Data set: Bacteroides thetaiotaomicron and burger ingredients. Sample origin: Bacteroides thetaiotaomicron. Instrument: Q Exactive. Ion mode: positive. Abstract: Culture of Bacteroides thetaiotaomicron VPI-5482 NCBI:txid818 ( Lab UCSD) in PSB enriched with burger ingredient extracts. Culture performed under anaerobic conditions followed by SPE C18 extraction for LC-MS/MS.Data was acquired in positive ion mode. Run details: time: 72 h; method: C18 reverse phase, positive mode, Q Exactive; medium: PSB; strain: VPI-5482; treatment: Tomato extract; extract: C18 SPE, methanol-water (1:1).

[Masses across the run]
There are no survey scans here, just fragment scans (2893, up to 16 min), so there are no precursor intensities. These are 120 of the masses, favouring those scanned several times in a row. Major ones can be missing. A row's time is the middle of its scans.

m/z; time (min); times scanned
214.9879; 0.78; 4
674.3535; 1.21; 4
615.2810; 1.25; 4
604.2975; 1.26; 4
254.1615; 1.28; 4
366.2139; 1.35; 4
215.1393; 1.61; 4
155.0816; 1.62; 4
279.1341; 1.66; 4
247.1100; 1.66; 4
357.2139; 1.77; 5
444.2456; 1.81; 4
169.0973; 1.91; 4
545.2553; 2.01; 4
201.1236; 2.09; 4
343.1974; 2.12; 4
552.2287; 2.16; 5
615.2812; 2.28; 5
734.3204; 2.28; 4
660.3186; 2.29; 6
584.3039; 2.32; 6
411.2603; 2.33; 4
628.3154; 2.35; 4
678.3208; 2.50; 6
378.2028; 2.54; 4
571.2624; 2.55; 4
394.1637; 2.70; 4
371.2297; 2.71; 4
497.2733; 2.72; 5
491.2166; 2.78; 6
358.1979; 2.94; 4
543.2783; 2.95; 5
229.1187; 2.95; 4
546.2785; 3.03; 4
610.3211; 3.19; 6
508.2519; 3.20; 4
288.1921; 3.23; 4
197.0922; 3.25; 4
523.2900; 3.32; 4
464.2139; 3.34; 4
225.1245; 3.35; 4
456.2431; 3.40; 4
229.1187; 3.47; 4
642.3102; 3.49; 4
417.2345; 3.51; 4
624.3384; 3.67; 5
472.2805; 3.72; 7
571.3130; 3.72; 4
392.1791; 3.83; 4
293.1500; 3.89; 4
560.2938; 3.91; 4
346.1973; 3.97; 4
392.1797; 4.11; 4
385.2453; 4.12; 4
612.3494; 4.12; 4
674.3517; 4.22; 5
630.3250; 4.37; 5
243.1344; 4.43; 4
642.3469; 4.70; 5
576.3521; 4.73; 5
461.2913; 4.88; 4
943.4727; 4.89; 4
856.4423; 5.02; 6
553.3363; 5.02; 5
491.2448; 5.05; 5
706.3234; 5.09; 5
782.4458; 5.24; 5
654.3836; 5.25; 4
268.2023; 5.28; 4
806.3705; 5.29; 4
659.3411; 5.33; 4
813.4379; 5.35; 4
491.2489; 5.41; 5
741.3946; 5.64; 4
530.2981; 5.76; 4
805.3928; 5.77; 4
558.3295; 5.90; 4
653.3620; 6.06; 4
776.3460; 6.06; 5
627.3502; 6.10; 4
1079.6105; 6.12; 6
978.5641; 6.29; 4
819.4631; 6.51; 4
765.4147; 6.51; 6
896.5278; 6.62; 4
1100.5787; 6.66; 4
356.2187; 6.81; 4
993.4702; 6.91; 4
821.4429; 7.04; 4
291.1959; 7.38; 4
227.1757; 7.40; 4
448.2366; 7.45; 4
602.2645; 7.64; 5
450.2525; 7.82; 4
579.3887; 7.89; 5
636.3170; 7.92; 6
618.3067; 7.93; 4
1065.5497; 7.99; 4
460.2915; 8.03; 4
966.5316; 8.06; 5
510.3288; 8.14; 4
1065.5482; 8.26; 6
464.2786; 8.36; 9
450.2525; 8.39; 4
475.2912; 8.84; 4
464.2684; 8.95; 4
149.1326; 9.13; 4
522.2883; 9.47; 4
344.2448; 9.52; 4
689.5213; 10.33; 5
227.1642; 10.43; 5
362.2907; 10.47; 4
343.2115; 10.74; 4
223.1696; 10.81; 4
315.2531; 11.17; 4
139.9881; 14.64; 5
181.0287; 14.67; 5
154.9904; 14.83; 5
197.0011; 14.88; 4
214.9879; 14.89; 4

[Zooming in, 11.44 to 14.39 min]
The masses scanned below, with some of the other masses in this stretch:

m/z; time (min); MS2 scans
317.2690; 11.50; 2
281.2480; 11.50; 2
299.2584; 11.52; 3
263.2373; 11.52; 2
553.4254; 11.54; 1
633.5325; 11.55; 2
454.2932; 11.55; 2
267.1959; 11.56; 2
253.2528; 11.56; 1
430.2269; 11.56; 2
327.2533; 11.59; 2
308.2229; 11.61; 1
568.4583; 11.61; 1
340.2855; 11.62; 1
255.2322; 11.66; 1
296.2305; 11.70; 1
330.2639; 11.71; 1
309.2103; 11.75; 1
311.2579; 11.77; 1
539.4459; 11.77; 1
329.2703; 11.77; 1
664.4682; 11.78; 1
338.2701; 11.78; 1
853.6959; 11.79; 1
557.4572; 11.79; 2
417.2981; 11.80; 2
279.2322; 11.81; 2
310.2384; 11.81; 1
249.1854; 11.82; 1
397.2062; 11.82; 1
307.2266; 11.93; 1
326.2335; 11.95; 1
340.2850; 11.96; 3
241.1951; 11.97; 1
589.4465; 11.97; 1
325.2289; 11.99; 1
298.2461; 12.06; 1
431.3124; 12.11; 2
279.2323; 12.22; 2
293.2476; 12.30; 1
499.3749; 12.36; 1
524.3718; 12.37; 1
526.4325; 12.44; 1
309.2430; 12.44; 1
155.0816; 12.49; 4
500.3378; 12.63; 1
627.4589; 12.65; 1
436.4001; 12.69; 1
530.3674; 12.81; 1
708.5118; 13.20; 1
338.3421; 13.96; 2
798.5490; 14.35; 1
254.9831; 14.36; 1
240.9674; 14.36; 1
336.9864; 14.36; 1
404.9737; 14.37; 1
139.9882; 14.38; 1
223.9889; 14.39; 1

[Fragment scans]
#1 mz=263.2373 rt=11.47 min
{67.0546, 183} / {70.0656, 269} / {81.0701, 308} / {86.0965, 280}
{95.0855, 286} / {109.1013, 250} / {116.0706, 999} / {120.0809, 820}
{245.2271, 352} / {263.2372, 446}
Precursor loses H2O to 245.2271. By mass alone: 109.1013 C8H13+, 95.0855 C7H11+, 81.0701 C6H9+, 67.0546 C5H7+.

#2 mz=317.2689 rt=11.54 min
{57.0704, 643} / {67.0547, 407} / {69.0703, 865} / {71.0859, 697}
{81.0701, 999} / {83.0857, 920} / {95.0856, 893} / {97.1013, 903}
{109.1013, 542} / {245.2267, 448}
Tentative: 9,10-Dihydroxystearic acid (C18H36O4, [M+H]+), CCCCCCCCC(O)C(O)CCCCCCCC(=O)O, or a close isomer. Shorthand FA 18:0;O2. The spectrum does not place double bonds or branches. Class: Fatty Acyls.
Peak assignments:
- 109.1013 C8H13+
- 97.1013 C7H13+
- 95.0856 C7H11+
- 83.0857 C6H11+
- 81.0701 C6H9+
- 71.0859 C5H11+
- 69.0703 C5H9+
- 67.0547 C5H7+
- 57.0704 C4H9+

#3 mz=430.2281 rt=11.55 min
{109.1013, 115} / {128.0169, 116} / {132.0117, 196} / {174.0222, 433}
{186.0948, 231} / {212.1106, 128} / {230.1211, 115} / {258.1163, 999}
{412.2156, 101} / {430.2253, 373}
Tentative composition C21H36NO6S+. Confidence 0.64.
Peak assignments:
- 430.2253 C21H36NO6S+ (precursor)
- 412.2156 C21H34NO5S+ loss of H2O
- 258.1163 C12H20NO3S+
- 230.1211 C11H20NO2S+
- 212.1106 C11H18NOS+
- 186.0948 C9H16NOS+
- 174.0222 C6H8NO3S+
- 132.0117 C4H6NO2S+
- 128.0169 C5H6NOS+
- 109.1013 C8H13+

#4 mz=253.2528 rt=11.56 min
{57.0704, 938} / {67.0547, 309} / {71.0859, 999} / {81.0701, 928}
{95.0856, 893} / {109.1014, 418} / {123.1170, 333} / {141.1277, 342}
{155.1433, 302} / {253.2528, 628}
The ion is C17H33O+. Confidence 1.00. Class: Fatty Acyls.
Peak assignments:
- 253.2528 C17H33O+ (precursor)
- 155.1433 C10H19O+ loss of C7H14
- 141.1277 C9H17O+
- 123.1170 C9H15+
- 109.1014 C8H13+
- 95.0856 C7H11+
- 81.0701 C6H9+
- 71.0859 C5H11+
- 67.0547 C5H7+
- 57.0704 C4H9+

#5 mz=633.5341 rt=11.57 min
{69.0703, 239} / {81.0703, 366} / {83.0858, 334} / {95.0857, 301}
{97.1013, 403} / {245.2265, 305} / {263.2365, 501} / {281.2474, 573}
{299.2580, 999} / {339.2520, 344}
Appears at about the same time as scan 2, and the two masses fit one molecule, C18H36O4, as [M+H]+ there and [2M+H]+ here. From this scan alone: By mass alone: 97.1013 C7H13+, 95.0857 C7H11+, 83.0858 C6H11+, 81.0703 C6H9+, 69.0703 C5H9+.

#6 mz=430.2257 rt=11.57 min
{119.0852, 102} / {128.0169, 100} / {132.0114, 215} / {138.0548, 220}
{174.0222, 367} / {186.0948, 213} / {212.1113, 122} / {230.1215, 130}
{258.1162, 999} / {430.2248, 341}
Tentative composition C21H36NO6S+. Confidence 0.64.
Peak assignments:
- 430.2248 C21H36NO6S+ (precursor)
- 258.1162 C12H20NO3S+
- 230.1215 C11H20NO2S+
- 212.1113 C11H18NOS+
- 186.0948 C9H16NOS+
- 174.0222 C6H8NO3S+
- 138.0548 C7H8NO2+
- 132.0114 C4H6NO2S+
- 128.0169 C5H6NOS+
- 119.0852 C9H11+

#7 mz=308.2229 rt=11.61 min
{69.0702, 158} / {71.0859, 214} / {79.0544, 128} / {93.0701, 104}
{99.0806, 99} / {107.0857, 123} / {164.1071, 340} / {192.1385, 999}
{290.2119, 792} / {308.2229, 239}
Ion C18H30NO3+, likely [M+H]+ of C18H29NO3; structure open. Confidence 0.91.
Peak assignments:
- 308.2229 C18H30NO3+ (precursor)
- 290.2119 C18H28NO2+ loss of H2O
- 192.1385 C12H18NO+
- 164.1071 C10H14NO+
- 107.0857 C8H11+
- 99.0806 C6H11O+
- 93.0701 C7H9+
- 79.0544 C6H7+
- 71.0859 C5H11+
- 69.0702 C5H9+

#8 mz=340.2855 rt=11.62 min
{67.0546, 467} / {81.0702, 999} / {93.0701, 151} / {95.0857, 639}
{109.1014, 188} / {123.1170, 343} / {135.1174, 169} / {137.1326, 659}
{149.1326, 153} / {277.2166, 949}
Tentative composition C20H38NO3+. Confidence 0.78.
Peak assignments:
- 277.2166 C18H29O2+
- 149.1326 C11H17+
- 137.1326 C10H17+
- 135.1174 C10H15+
- 123.1170 C9H15+
- 109.1014 C8H13+
- 95.0857 C7H11+
- 93.0701 C7H9+
- 81.0702 C6H9+
- 67.0546 C5H7+

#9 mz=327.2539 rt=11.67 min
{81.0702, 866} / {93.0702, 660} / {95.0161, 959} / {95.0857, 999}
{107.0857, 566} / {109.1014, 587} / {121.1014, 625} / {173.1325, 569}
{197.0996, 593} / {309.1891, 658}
By mass alone: 121.1014 C9H13+, 109.1014 C8H13+, 107.0857 C8H11+, 95.0857 C7H11+, 93.0702 C7H9+, 81.0702 C6H9+.

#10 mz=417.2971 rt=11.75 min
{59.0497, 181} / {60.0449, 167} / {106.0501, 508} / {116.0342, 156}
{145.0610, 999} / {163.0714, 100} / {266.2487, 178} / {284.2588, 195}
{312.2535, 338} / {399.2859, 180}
Ion C21H41N2O6+, likely [M+H]+ of C21H40N2O6; structure open. Confidence 0.96. Class: Carboxylic acids and derivatives.
Peak assignments:
- 399.2859 C21H39N2O5+ loss of H2O
- 312.2535 C18H34NO3+
- 284.2588 C17H34NO2+
- 266.2487 C17H32NO+
- 163.0714 C5H11N2O4+
- 145.0610 C5H9N2O3+
- 116.0342 C4H6NO3+
- 106.0501 C3H8NO3+
- 60.0449 C2H6NO+
- 59.0497 C3H7O+
Possible structures for C21H40N2O6 [M+H]+ (probability):
- CCCCCCCCCCCCCC(O)CC(=O)NCC(=O)NC(CO)C(=O)O (in silico), p=15%
- CC(C)CCCCCCCCCCC(O)CC(=O)NCC(=O)NC(CO)C(=O)O (in silico), p=6%
- other, p=79%

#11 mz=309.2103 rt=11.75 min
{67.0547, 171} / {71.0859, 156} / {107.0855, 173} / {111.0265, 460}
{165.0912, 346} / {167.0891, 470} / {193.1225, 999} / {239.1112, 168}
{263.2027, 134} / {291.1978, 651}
By mass alone: 107.0855 C8H11+, 71.0859 C5H11+, 67.0547 C5H7+.

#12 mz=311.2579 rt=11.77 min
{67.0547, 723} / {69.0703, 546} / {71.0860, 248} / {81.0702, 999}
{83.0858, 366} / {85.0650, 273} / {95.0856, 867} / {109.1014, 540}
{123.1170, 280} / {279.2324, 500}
The ion is C19H35O3+. Confidence 1.00.
Peak assignments:
- 279.2324 C18H31O2+ loss of CH4O
- 123.1170 C9H15+
- 109.1014 C8H13+
- 95.0856 C7H11+
- 85.0650 C5H9O+
- 83.0858 C6H11+
- 81.0702 C6H9+
- 71.0860 C5H11+
- 69.0703 C5H9+
- 67.0547 C5H7+

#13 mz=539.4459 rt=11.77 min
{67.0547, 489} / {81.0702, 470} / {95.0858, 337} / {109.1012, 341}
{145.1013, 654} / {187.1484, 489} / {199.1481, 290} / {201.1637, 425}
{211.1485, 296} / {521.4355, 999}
Tentative composition C36H59O3+. Confidence 0.78.
Peak assignments:
- 521.4355 C36H57O2+ loss of H2O
- 211.1485 C16H19+
- 201.1637 C15H21+
- 199.1481 C15H19+
- 187.1484 C14H19+
- 145.1013 C11H13+
- 109.1012 C8H13+
- 95.0858 C7H11+
- 81.0702 C6H9+
- 67.0547 C5H7+

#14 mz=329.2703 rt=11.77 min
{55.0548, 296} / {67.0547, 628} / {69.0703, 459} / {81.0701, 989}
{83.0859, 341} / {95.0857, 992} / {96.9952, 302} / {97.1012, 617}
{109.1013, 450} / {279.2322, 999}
Ion C19H37O4+, likely [M+H]+ of C19H36O4; structure open. Confidence 0.85.
Peak assignments:
- 279.2322 C18H31O2+
- 109.1013 C8H13+
- 97.1012 C7H13+
- 95.0857 C7H11+
- 83.0859 C6H11+
- 81.0701 C6H9+
- 69.0703 C5H9+
- 67.0547 C5H7+
- 55.0548 C4H7+

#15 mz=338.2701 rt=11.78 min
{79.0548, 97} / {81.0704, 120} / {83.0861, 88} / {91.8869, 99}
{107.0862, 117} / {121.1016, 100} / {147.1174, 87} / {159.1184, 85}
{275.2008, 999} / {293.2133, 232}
The ion is C20H36NO3+. Confidence 0.99.
Peak assignments:
- 275.2008 C18H27O2+
- 147.1174 C11H15+
- 121.1016 C9H13+
- 107.0862 C8H11+
- 83.0861 C6H11+
- 81.0704 C6H9+
- 79.0548 C6H7+

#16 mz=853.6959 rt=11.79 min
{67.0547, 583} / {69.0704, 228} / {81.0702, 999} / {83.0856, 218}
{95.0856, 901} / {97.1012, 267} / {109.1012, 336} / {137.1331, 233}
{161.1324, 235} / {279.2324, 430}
By mass alone: 161.1324 C12H17+, 137.1331 C10H17+, 109.1012 C8H13+, 97.1012 C7H13+, 95.0856 C7H11+, 83.0856 C6H11+, 81.0702 C6H9+, 69.0704 C5H9+, 67.0547 C5H7+.

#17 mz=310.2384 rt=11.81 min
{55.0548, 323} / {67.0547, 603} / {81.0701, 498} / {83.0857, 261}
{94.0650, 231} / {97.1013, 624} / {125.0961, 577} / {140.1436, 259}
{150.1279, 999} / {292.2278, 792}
The ion is C18H32NO3+. Confidence 1.00.
Peak assignments:
- 292.2278 C18H30NO2+ loss of H2O
- 150.1279 C10H16N+
- 140.1436 C9H18N+
- 125.0961 C8H13O+
- 97.1013 C7H13+
- 94.0650 C6H8N+
- 83.0857 C6H11+
- 81.0701 C6H9+
- 67.0547 C5H7+
- 55.0548 C4H7+

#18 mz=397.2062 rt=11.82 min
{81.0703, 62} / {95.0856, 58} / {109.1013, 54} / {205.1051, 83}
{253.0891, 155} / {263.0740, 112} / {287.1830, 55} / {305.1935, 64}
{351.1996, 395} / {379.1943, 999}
Precursor loses CH2O2 to 351.1996. By mass alone: 109.1013 C8H13+, 95.0856 C7H11+, 81.0703 C6H9+.

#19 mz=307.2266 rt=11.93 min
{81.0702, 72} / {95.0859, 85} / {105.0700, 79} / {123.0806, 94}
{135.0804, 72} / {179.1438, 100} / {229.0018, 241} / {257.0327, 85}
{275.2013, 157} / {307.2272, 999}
Tentative composition C19H31O3+. Confidence 0.70.
Peak assignments:
- 307.2272 C19H31O3+ (precursor)
- 275.2013 C18H27O2+ loss of CH4O
- 179.1438 C12H19O+
- 135.0804 C9H11O+
- 123.0806 C8H11O+
- 105.0700 C8H9+
- 95.0859 C7H11+
- 81.0702 C6H9+

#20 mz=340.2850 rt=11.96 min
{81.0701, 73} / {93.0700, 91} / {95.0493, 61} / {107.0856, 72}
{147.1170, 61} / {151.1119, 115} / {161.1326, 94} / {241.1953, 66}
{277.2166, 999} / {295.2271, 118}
Ion C20H38NO3+, likely [M+NH4]+ of C20H34O3; structure open. Confidence 0.94.
Peak assignments:
- 295.2271 C18H31O3+ loss of C2H7N
- 277.2166 C18H29O2+
- 241.1953 C18H25+
- 161.1326 C12H17+
- 151.1119 C10H15O+
- 147.1170 C11H15+
- 107.0856 C8H11+
- 95.0493 C6H7O+
- 93.0700 C7H9+
- 81.0701 C6H9+

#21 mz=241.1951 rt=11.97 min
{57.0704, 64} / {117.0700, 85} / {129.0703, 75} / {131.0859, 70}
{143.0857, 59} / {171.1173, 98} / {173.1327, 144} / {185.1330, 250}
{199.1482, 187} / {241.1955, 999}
The ion is C18H25+. Confidence 0.99.
Peak assignments:
- 241.1955 C18H25+ (precursor)
- 199.1482 C15H19+ loss of C3H6
- 185.1330 C14H17+ loss of C4H8
- 173.1327 C13H17+ loss of C5H8
- 171.1173 C13H15+ loss of C5H10
- 143.0857 C11H11+ loss of C7H14
- 131.0859 C10H11+
- 129.0703 C10H9+
- 117.0700 C9H9+
- 57.0704 C4H9+

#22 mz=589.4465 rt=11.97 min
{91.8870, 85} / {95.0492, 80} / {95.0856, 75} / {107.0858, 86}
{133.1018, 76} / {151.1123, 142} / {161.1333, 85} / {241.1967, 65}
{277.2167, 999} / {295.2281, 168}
Tentative composition C36H61O6+. Confidence 0.66.
Peak assignments:
- 277.2167 C18H29O2+
- 161.1333 C12H17+
- 151.1123 C10H15O+
- 133.1018 C10H13+
- 107.0858 C8H11+
- 95.0856 C7H11+
- 95.0492 C6H7O+

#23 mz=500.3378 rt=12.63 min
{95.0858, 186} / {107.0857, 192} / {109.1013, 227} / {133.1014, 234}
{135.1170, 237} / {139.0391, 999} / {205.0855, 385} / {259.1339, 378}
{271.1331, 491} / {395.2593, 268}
Tentative composition C30H46NO5+. Confidence 0.79.
Peak assignments:
- 395.2593 C26H35O3+
- 271.1331 C17H19O3+
- 259.1339 C16H19O3+
- 205.0855 C12H13O3+
- 139.0391 C7H7O3+
- 135.1170 C10H15+
- 133.1014 C10H13+
- 109.1013 C8H13+
- 107.0857 C8H11+
- 95.0858 C7H11+

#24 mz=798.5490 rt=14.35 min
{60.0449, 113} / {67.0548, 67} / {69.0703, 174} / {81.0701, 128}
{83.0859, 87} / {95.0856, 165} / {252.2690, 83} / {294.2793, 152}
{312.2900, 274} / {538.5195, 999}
Ion C40H81NO12P+, likely [M+H]+ of C40H80NO12P; structure open. Confidence 0.96. Class: Sphingolipids.
Peak assignments:
- 538.5195 C34H68NO3+
- 312.2900 C19H38NO2+
- 294.2793 C19H36NO+
- 252.2690 C17H34N+
- 95.0856 C7H11+
- 83.0859 C6H11+
- 81.0701 C6H9+
- 69.0703 C5H9+
- 67.0548 C5H7+
- 60.0449 C2H6NO+

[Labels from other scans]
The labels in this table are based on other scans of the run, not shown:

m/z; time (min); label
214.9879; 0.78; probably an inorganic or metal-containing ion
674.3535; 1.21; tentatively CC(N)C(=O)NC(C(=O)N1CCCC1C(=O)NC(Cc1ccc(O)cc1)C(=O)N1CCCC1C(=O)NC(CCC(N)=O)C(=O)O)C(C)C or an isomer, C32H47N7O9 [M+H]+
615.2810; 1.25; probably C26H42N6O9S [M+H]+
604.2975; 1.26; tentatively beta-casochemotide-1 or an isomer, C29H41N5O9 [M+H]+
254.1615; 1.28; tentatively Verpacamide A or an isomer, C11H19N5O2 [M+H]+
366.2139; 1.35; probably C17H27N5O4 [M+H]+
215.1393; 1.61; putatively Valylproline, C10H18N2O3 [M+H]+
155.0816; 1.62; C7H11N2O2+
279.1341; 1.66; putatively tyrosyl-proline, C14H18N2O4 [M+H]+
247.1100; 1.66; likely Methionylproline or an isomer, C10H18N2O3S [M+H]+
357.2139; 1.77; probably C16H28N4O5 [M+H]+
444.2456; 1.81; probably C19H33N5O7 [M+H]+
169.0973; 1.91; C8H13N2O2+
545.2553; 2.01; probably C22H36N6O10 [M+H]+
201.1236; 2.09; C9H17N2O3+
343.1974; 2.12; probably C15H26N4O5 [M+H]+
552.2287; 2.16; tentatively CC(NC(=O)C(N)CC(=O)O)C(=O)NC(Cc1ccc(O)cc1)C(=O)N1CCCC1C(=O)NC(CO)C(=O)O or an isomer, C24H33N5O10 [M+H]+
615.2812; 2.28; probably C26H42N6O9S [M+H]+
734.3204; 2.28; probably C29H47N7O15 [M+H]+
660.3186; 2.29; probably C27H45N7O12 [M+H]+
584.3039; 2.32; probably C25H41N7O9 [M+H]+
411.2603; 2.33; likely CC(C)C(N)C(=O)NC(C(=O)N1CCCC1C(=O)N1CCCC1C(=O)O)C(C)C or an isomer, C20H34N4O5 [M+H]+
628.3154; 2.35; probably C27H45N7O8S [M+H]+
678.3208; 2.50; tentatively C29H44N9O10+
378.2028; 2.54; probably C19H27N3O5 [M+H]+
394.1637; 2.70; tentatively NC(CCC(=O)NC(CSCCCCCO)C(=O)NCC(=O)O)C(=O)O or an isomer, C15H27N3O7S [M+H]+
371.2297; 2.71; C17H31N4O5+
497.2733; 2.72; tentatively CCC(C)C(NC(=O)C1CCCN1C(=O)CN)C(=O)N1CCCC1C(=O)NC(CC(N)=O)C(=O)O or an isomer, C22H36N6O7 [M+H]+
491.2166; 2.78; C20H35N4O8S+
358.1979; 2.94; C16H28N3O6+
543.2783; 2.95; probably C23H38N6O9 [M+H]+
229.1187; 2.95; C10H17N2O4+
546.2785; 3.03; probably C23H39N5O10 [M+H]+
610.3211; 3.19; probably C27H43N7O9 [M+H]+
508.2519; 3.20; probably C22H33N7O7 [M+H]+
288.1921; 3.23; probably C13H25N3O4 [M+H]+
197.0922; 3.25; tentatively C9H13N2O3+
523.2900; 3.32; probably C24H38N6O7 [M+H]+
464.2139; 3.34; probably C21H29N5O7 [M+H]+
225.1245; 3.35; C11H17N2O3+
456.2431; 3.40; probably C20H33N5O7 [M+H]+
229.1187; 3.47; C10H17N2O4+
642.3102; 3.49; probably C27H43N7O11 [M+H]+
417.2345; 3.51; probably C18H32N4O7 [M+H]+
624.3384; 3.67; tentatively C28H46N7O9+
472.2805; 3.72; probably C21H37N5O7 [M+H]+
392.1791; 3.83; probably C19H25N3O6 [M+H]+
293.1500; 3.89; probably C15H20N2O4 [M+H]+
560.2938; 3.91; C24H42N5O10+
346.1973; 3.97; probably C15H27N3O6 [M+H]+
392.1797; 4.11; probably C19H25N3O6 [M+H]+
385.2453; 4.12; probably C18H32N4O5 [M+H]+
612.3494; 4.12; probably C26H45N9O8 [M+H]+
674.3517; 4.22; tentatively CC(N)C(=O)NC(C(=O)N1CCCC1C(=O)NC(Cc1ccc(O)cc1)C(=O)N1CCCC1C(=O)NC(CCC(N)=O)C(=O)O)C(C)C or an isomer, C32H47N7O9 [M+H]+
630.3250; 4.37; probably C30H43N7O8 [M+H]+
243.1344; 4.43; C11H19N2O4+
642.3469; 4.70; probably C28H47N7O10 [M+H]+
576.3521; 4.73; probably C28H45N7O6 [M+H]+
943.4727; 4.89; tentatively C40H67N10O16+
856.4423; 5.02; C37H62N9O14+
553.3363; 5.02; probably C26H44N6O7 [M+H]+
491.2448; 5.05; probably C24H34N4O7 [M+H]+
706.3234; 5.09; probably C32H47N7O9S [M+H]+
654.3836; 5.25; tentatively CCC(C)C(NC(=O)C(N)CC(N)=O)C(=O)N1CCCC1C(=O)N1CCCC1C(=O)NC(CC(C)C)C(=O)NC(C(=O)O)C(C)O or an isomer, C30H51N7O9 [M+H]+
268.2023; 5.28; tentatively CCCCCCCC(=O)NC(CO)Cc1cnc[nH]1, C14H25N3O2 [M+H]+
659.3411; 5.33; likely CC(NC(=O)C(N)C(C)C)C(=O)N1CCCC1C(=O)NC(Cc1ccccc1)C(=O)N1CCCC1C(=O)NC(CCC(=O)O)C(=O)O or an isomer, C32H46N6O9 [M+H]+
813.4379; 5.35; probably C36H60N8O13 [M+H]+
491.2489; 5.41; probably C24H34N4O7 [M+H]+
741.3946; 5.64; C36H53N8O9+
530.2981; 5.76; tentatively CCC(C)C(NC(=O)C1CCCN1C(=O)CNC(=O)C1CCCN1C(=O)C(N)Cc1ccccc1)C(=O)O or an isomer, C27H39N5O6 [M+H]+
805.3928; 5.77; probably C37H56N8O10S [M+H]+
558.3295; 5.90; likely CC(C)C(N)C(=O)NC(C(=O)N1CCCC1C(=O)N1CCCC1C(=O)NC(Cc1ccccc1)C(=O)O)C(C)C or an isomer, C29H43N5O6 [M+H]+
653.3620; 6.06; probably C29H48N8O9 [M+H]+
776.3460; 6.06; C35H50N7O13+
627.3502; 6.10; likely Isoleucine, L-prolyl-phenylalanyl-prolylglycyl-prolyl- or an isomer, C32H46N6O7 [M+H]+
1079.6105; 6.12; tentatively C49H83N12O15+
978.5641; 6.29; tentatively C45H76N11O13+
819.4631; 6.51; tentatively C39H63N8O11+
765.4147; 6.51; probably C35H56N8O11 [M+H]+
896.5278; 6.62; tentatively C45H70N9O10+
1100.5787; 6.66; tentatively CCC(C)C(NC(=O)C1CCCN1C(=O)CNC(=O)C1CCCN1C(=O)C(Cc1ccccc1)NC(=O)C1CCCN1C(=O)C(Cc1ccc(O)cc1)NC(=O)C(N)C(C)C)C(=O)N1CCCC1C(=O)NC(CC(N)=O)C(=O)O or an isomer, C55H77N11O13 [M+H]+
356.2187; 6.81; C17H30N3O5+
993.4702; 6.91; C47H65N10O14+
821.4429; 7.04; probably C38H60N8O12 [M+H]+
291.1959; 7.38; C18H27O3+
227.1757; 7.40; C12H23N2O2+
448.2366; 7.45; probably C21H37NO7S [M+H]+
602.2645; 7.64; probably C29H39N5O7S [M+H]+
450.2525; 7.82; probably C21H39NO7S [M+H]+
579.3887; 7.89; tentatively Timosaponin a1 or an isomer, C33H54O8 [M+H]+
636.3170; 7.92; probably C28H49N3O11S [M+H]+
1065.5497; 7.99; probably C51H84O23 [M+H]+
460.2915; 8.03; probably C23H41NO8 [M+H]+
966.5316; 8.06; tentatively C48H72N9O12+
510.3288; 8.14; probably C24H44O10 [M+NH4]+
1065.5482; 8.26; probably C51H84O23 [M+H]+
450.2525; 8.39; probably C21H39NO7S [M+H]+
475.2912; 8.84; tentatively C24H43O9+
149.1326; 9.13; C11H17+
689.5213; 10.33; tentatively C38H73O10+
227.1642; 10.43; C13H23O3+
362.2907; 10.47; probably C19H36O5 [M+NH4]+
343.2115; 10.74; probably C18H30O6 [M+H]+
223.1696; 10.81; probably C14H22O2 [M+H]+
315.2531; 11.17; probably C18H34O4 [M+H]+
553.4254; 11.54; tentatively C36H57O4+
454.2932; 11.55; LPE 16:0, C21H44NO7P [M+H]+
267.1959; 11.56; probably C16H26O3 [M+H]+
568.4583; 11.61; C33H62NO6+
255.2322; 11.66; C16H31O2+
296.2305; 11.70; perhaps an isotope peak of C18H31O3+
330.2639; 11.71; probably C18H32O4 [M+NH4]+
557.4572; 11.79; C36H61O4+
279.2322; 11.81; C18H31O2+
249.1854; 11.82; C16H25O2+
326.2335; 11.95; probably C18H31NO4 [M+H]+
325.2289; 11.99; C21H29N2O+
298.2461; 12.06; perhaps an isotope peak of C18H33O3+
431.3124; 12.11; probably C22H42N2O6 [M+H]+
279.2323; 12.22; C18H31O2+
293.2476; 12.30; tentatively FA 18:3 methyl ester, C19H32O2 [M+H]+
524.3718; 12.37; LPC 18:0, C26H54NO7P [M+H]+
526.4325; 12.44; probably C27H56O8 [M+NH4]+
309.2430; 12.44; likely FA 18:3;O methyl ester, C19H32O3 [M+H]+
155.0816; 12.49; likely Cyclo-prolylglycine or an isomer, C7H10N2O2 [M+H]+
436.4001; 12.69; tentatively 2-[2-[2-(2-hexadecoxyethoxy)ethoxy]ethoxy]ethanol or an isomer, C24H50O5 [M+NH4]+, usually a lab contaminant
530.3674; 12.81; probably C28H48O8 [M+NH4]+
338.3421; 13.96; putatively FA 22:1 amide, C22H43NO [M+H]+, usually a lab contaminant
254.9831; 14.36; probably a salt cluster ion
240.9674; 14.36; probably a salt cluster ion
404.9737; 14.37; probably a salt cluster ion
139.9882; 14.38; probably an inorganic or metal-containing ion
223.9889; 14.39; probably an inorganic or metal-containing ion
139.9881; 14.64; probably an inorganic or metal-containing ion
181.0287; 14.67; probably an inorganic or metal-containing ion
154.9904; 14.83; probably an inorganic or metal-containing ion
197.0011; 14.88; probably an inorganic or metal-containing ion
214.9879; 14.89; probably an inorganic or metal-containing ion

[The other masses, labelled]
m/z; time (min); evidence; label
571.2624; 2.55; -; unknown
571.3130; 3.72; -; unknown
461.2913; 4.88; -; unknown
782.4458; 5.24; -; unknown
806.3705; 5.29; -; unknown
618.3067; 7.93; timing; probably [M+H-H2O]+ of the molecule that gives 636.3170 (C28H49N3O11S)
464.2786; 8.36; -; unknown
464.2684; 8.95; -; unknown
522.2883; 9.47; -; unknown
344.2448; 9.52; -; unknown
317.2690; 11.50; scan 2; tentatively 9,10-Dihydroxystearic acid or an isomer, C18H36O4 [M+H]+
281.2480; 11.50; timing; probably [M+H-2H2O]+ of the molecule that gives 317.2690 (tentatively 9,10-Dihydroxystearic acid or an isomer)
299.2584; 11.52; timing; probably [M+H-H2O]+ of the molecule that gives 317.2690 (tentatively 9,10-Dihydroxystearic acid or an isomer)
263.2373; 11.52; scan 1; unknown
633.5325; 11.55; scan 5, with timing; probably [2M+H]+ of the molecule that gives 317.2690 (tentatively 9,10-Dihydroxystearic acid or an isomer)
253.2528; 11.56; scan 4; C17H33O+
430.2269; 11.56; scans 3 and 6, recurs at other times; tentatively C21H36NO6S+ (perhaps background, or a peak's tail)
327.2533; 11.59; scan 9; unknown
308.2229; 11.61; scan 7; probably C18H29NO3 [M+H]+
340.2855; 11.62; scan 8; tentatively C20H38NO3+
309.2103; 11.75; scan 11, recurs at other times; unknown (perhaps background, or a peak's tail)
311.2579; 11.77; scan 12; C19H35O3+
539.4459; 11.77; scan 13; tentatively C36H59O3+
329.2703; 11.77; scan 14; probably C19H36O4 [M+H]+
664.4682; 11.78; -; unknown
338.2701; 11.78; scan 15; C20H36NO3+
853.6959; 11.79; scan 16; unknown
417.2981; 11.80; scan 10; probably C21H40N2O6 [M+H]+
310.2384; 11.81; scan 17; C18H32NO3+
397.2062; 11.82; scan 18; unknown
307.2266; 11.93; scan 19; tentatively C19H31O3+
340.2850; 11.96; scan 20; probably C20H34O3 [M+NH4]+
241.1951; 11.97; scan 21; C18H25+
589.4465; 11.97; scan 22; tentatively C36H61O6+
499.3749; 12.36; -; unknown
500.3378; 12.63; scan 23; tentatively C30H46NO5+
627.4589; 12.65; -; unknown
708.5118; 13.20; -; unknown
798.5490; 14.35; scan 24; probably C40H80NO12P [M+H]+
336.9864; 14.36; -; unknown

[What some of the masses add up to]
- At 7.92 min, 2 masses probably come from one molecule, C28H49N3O11S: 636.3170 [M+H]+ and 618.3067 [M+H-H2O]+.
- At 11.50 min, 4 masses probably come from one molecule, tentatively 9,10-Dihydroxystearic acid or an isomer (C18H36O4): 317.2690 [M+H]+, 299.2584 [M+H-H2O]+, 281.2480 [M+H-2H2O]+ and 633.5325 [2M+H]+.